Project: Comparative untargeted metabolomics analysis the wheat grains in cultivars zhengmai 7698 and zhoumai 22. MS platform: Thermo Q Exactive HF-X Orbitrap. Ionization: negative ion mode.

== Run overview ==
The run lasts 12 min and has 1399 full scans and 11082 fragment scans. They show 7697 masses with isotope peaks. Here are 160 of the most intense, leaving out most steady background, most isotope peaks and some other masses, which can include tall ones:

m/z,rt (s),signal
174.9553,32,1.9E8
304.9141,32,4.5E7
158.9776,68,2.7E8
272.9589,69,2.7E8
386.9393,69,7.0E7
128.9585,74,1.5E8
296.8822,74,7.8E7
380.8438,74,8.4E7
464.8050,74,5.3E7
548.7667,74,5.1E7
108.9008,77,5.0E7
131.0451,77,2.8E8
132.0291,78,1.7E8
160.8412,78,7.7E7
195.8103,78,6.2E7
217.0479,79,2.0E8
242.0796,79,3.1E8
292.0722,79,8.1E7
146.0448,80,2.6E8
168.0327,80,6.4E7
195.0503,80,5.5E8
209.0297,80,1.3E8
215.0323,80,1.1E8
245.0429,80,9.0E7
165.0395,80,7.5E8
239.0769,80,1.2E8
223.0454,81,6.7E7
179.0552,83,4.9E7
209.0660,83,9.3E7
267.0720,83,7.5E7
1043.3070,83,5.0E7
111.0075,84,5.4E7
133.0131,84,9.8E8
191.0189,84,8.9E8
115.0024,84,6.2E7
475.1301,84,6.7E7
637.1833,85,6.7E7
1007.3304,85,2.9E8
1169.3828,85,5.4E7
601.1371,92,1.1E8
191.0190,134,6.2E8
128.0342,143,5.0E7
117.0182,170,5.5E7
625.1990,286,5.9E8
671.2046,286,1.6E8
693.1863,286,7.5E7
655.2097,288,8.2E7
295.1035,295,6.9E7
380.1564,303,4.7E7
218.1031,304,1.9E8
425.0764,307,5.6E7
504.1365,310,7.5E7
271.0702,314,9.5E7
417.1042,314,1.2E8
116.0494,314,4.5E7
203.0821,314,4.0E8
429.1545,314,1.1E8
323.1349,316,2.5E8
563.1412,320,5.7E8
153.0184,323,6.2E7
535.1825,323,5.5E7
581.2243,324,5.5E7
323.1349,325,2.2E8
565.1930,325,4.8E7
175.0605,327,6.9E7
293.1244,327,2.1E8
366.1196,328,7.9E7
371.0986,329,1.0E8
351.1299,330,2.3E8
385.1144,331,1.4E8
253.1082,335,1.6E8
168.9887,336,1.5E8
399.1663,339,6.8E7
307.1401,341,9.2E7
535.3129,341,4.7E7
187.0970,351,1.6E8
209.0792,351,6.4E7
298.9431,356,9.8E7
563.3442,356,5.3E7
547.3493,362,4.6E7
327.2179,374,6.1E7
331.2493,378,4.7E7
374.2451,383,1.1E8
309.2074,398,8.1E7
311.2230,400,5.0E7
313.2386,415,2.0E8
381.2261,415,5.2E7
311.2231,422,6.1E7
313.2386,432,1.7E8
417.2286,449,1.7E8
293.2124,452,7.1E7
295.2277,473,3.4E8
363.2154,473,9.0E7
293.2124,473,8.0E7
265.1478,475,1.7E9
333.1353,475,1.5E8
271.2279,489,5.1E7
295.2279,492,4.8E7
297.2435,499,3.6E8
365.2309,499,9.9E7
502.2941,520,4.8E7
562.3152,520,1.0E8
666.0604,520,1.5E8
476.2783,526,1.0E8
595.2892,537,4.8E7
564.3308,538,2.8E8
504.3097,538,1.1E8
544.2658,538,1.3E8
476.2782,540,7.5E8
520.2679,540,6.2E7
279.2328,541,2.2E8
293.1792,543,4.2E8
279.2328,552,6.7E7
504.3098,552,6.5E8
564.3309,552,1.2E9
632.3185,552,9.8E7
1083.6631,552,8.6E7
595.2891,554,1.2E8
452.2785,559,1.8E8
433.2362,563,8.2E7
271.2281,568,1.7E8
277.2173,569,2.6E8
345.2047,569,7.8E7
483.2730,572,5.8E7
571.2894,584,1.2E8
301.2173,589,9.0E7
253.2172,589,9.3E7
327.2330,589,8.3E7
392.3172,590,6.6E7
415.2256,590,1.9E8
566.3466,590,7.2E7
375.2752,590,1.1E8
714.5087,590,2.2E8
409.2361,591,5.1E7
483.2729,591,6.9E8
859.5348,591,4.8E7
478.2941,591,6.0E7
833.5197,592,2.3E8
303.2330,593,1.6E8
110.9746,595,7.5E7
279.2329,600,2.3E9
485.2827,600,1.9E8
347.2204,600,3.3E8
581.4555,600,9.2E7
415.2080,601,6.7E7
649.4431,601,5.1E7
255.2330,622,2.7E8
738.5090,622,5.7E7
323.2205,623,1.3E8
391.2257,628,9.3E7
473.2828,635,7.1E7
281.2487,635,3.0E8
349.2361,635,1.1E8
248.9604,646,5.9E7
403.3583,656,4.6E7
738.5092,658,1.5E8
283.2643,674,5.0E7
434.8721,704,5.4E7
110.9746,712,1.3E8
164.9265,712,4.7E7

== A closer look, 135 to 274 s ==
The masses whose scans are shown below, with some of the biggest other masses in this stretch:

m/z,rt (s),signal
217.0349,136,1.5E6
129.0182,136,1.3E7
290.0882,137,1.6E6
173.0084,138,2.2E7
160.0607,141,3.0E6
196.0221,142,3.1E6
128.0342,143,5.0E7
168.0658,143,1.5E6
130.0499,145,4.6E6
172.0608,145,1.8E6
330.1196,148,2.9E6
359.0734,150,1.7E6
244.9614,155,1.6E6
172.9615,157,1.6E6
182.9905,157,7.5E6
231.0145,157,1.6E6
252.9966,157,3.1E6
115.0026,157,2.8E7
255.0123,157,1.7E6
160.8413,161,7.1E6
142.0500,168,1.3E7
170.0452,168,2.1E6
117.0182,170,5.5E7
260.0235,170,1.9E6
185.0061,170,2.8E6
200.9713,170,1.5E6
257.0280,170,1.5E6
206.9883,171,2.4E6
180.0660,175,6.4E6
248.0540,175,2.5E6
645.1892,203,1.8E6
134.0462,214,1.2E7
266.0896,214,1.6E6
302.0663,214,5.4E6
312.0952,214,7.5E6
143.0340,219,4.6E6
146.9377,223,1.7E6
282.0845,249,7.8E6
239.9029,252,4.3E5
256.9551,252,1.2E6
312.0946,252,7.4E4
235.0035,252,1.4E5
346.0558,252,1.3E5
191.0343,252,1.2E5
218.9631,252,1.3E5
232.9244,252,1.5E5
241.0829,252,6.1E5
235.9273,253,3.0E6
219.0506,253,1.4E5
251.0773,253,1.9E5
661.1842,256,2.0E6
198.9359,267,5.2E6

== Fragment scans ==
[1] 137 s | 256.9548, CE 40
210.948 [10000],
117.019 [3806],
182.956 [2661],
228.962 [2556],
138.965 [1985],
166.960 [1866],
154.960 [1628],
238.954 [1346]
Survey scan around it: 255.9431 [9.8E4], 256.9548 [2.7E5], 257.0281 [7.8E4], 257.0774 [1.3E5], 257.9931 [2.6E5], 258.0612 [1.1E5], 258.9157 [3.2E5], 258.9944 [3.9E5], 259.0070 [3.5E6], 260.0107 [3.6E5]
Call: Likely inorganic or metal-containing ion. Estimated probability 0.80.

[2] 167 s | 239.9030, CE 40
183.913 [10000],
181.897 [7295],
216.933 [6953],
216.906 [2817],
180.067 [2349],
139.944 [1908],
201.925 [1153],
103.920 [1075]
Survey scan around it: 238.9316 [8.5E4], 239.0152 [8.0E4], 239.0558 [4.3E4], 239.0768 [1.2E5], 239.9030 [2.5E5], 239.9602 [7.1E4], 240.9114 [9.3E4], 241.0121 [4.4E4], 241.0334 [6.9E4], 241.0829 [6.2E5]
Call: Likely inorganic or metal-containing ion. Estimated probability 0.80.

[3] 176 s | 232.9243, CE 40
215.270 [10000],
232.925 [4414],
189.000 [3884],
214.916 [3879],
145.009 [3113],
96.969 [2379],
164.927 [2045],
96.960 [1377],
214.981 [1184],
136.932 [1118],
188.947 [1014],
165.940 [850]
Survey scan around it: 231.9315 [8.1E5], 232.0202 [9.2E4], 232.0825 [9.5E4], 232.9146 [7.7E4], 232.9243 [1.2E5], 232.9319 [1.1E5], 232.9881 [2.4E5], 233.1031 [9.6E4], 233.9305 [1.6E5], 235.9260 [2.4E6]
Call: Likely inorganic or metal-containing ion. A better scan would help confirm this. Estimated probability 0.78. The spectrum may be mixed.

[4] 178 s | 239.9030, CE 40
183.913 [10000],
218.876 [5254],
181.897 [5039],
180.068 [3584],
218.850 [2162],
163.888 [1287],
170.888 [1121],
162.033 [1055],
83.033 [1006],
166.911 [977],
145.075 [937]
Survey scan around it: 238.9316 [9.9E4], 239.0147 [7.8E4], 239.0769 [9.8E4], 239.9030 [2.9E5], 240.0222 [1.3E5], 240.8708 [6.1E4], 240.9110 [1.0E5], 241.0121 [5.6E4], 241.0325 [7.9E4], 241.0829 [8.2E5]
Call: Likely inorganic or metal-containing ion. Estimated probability 0.80.

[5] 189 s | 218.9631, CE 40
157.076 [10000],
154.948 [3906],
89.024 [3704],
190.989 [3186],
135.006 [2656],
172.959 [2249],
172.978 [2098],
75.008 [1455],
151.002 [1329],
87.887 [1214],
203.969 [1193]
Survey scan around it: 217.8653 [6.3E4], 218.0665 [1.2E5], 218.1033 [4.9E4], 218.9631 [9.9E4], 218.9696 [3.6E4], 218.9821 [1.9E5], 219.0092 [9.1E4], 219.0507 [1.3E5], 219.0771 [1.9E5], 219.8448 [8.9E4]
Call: No confident formula. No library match. The spectrum may be mixed.

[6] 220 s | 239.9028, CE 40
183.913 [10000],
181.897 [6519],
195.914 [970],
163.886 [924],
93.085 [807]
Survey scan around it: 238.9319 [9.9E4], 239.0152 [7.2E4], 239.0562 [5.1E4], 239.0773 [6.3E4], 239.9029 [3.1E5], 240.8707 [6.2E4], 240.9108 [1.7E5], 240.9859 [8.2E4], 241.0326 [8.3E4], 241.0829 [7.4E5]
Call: Tentative composition C6HCl3NO3-. Estimated probability 0.85.
Candidates for C6H2Cl3NO3 [M-H]-, with the chance of each: 0.18 3,5,6-trichloro-4-oxo-1H-pyridine-2-carboxylic acid, O=C(O)c1[nH]c(Cl)c(Cl)c(=O)c1Cl; 0.06 3,4,5-trichloro-6-oxo-1H-pyridine-2-carboxylic acid, O=C(O)c1[nH]c(=O)c(Cl)c(Cl)c1Cl; 0.76 not listed
Peak formulas, by exact mass: 183.913: C4HCl3NO-

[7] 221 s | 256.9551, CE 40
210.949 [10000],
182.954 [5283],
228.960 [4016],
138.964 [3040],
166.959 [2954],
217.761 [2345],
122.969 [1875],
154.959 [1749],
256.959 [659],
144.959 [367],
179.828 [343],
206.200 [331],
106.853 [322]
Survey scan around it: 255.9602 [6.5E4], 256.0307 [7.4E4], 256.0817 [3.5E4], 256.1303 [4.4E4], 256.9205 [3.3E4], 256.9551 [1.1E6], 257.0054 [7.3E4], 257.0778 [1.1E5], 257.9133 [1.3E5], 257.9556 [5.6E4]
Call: Likely inorganic or metal-containing ion. Estimated probability 0.80.

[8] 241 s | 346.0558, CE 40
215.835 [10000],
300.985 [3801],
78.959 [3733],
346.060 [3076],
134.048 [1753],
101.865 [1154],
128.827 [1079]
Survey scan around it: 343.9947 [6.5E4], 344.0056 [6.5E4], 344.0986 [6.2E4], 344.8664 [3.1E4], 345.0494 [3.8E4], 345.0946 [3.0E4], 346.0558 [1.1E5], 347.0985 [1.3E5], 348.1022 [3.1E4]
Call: Ion C10H13N5O7P-, likely [M-H]- of C10H14N5O7P; structure open.

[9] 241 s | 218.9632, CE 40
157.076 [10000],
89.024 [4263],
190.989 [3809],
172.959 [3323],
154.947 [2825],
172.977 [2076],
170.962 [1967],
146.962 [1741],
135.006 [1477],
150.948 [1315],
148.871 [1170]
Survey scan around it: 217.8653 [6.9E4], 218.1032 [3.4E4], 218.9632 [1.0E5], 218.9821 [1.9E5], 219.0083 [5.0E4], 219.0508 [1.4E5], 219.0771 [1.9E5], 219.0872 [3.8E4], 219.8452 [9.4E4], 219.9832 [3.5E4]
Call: No confident formula. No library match. The spectrum may be mixed.

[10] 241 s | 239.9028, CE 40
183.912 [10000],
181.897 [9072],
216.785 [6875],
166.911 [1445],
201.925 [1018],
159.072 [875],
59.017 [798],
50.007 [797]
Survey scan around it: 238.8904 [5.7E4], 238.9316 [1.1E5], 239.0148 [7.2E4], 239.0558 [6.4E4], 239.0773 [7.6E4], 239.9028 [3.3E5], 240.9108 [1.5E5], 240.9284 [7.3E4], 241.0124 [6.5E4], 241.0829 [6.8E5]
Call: Likely inorganic or metal-containing ion. Estimated probability 0.80.

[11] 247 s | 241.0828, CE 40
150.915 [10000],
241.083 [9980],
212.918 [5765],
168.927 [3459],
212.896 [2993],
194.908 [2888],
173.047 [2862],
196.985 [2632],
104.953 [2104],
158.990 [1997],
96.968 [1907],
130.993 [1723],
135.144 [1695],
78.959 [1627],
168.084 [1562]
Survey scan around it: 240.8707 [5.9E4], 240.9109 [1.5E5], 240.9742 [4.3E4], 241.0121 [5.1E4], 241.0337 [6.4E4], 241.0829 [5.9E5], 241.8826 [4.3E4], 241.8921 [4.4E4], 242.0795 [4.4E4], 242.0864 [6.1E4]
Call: Likely inorganic or metal-containing ion. Estimated probability 0.80.

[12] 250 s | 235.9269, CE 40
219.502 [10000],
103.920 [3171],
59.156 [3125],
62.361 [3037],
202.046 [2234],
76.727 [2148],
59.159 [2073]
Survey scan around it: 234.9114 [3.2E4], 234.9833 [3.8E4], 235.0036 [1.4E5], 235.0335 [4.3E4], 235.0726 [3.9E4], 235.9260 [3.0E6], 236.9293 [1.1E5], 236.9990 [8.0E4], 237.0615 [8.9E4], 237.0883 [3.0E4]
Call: Likely inorganic or metal-containing ion. A better scan would help confirm this. Estimated probability 0.76.

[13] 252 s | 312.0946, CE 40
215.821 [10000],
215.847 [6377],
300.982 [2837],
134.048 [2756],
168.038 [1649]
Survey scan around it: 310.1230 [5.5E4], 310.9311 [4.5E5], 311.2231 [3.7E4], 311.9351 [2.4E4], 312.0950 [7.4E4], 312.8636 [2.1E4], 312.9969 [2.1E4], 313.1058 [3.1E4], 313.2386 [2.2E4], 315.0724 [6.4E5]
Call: Composition C11H14N5O6-; not identified further. Another ion of the same compound would help confirm this. Much of the strong signal is not assigned to this ion.

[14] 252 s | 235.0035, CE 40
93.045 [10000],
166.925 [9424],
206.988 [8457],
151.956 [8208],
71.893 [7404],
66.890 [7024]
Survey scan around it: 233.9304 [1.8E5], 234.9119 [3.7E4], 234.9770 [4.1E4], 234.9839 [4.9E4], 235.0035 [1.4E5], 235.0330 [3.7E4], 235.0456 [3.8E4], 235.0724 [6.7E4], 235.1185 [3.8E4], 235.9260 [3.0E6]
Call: Likely inorganic or metal-containing ion. Estimated probability 0.65. The spectrum may be mixed.

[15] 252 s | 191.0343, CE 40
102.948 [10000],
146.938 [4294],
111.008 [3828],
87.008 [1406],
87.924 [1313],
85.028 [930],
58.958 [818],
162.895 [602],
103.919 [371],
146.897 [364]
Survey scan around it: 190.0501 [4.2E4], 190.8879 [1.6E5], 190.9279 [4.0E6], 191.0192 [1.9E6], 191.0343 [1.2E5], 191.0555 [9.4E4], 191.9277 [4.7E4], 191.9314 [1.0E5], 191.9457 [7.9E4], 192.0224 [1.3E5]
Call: Likely inorganic or metal-containing ion. Estimated probability 0.80. The spectrum may be mixed.

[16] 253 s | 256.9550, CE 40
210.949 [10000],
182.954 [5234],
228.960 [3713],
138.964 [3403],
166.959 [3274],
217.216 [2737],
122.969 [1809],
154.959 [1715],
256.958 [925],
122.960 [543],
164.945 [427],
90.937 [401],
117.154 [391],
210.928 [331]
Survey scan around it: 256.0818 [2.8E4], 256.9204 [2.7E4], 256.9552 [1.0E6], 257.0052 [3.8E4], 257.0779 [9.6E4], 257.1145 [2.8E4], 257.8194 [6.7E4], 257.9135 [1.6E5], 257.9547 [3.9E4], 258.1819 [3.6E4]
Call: Likely inorganic or metal-containing ion. Estimated probability 0.80.

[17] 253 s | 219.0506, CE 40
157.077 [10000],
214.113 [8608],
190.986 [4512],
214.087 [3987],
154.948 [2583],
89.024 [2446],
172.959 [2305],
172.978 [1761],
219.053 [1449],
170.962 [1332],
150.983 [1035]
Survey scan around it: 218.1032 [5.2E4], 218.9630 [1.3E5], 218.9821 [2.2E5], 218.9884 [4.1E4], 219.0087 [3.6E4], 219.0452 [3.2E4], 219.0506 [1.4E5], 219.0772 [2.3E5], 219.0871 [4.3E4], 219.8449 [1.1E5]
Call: Tentative composition C8H11O7-. Another ion of the same compound would help confirm this. Much of the strong signal is not assigned to this ion. The spectrum may be mixed.

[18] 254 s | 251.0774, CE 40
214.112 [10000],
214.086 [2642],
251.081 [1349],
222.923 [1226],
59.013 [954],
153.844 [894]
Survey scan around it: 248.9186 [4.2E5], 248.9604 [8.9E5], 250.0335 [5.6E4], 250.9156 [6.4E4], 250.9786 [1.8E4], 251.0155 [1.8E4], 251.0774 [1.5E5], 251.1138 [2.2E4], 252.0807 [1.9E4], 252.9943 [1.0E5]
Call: Tentative composition C9H15O8-. A better scan would help confirm this. Much of the strong signal is not assigned to this ion.

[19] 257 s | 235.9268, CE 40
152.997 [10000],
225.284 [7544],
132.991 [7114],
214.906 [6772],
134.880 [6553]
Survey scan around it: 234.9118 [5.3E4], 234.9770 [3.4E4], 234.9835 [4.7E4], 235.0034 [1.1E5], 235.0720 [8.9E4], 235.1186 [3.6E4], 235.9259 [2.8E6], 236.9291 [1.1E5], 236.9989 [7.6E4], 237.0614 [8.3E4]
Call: Likely inorganic or metal-containing ion. A better scan would help confirm this. Estimated probability 0.78.

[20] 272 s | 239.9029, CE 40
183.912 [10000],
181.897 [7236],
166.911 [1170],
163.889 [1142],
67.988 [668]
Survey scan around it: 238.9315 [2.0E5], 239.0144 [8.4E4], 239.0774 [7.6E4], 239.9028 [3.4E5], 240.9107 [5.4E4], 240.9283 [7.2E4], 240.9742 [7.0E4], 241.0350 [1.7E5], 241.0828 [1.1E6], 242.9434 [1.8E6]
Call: Likely inorganic or metal-containing ion. Estimated probability 0.80.

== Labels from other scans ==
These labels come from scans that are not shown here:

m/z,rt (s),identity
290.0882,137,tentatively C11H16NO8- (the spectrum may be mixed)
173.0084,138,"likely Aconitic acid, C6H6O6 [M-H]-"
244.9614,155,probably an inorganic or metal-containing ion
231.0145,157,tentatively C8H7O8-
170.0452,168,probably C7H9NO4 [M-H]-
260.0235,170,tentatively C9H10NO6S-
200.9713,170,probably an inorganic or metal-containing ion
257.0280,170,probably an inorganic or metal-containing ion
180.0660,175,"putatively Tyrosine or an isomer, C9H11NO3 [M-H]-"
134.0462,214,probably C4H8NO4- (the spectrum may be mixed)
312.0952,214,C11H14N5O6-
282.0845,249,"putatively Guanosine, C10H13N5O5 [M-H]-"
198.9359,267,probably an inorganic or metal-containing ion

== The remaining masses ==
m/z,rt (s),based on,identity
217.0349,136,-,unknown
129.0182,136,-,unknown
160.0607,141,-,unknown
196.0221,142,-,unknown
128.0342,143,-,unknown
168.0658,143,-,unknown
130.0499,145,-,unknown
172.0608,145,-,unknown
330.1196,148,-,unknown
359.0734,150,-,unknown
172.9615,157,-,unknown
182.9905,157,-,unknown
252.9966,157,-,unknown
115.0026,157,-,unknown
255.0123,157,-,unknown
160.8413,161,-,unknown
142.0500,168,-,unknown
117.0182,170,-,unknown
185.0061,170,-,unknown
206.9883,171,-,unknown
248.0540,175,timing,probably [M-H+HCOONa]- of the molecule that gives 180.0660 (putatively Tyrosine or an isomer)
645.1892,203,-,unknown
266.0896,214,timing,probably [M-H]- of the molecule that gives 312.0952 (C10H13N5O4)
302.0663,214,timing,probably [M+Cl]- of the molecule that gives 312.0952 (C10H13N5O4)
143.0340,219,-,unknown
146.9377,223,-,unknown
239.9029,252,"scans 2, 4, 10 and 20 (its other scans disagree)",probably an inorganic or metal-containing ion
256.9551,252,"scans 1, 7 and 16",probably an inorganic or metal-containing ion
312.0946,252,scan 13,probably C11H14N5O6- (the spectrum may be mixed)
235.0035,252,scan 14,probably an inorganic or metal-containing ion
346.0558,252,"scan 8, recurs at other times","probably C10H14N5O7P [M-H]- (perhaps background, or a peak's tail)"
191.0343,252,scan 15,probably an inorganic or metal-containing ion
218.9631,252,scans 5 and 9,unknown
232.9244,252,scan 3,probably an inorganic or metal-containing ion
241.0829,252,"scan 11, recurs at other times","probably an inorganic or metal-containing ion (perhaps background, or a peak's tail)"
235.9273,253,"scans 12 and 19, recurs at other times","probably an inorganic or metal-containing ion (perhaps background, or a peak's tail)"
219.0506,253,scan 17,tentatively C8H11O7- (the spectrum may be mixed)
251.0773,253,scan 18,tentatively C9H15O8- (the spectrum may be mixed)
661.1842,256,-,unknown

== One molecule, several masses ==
- At 175 s, 2 masses probably come from one molecule, putatively Tyrosine or an isomer (C9H11NO3): 180.0660 [M-H]- and 248.0540 [M-H+HCOONa]-.
- At 214 s, 3 masses probably come from one molecule, C10H13N5O4: 312.0952 [M+HCOO]-, 266.0896 [M-H]- and 302.0663 [M+Cl]-.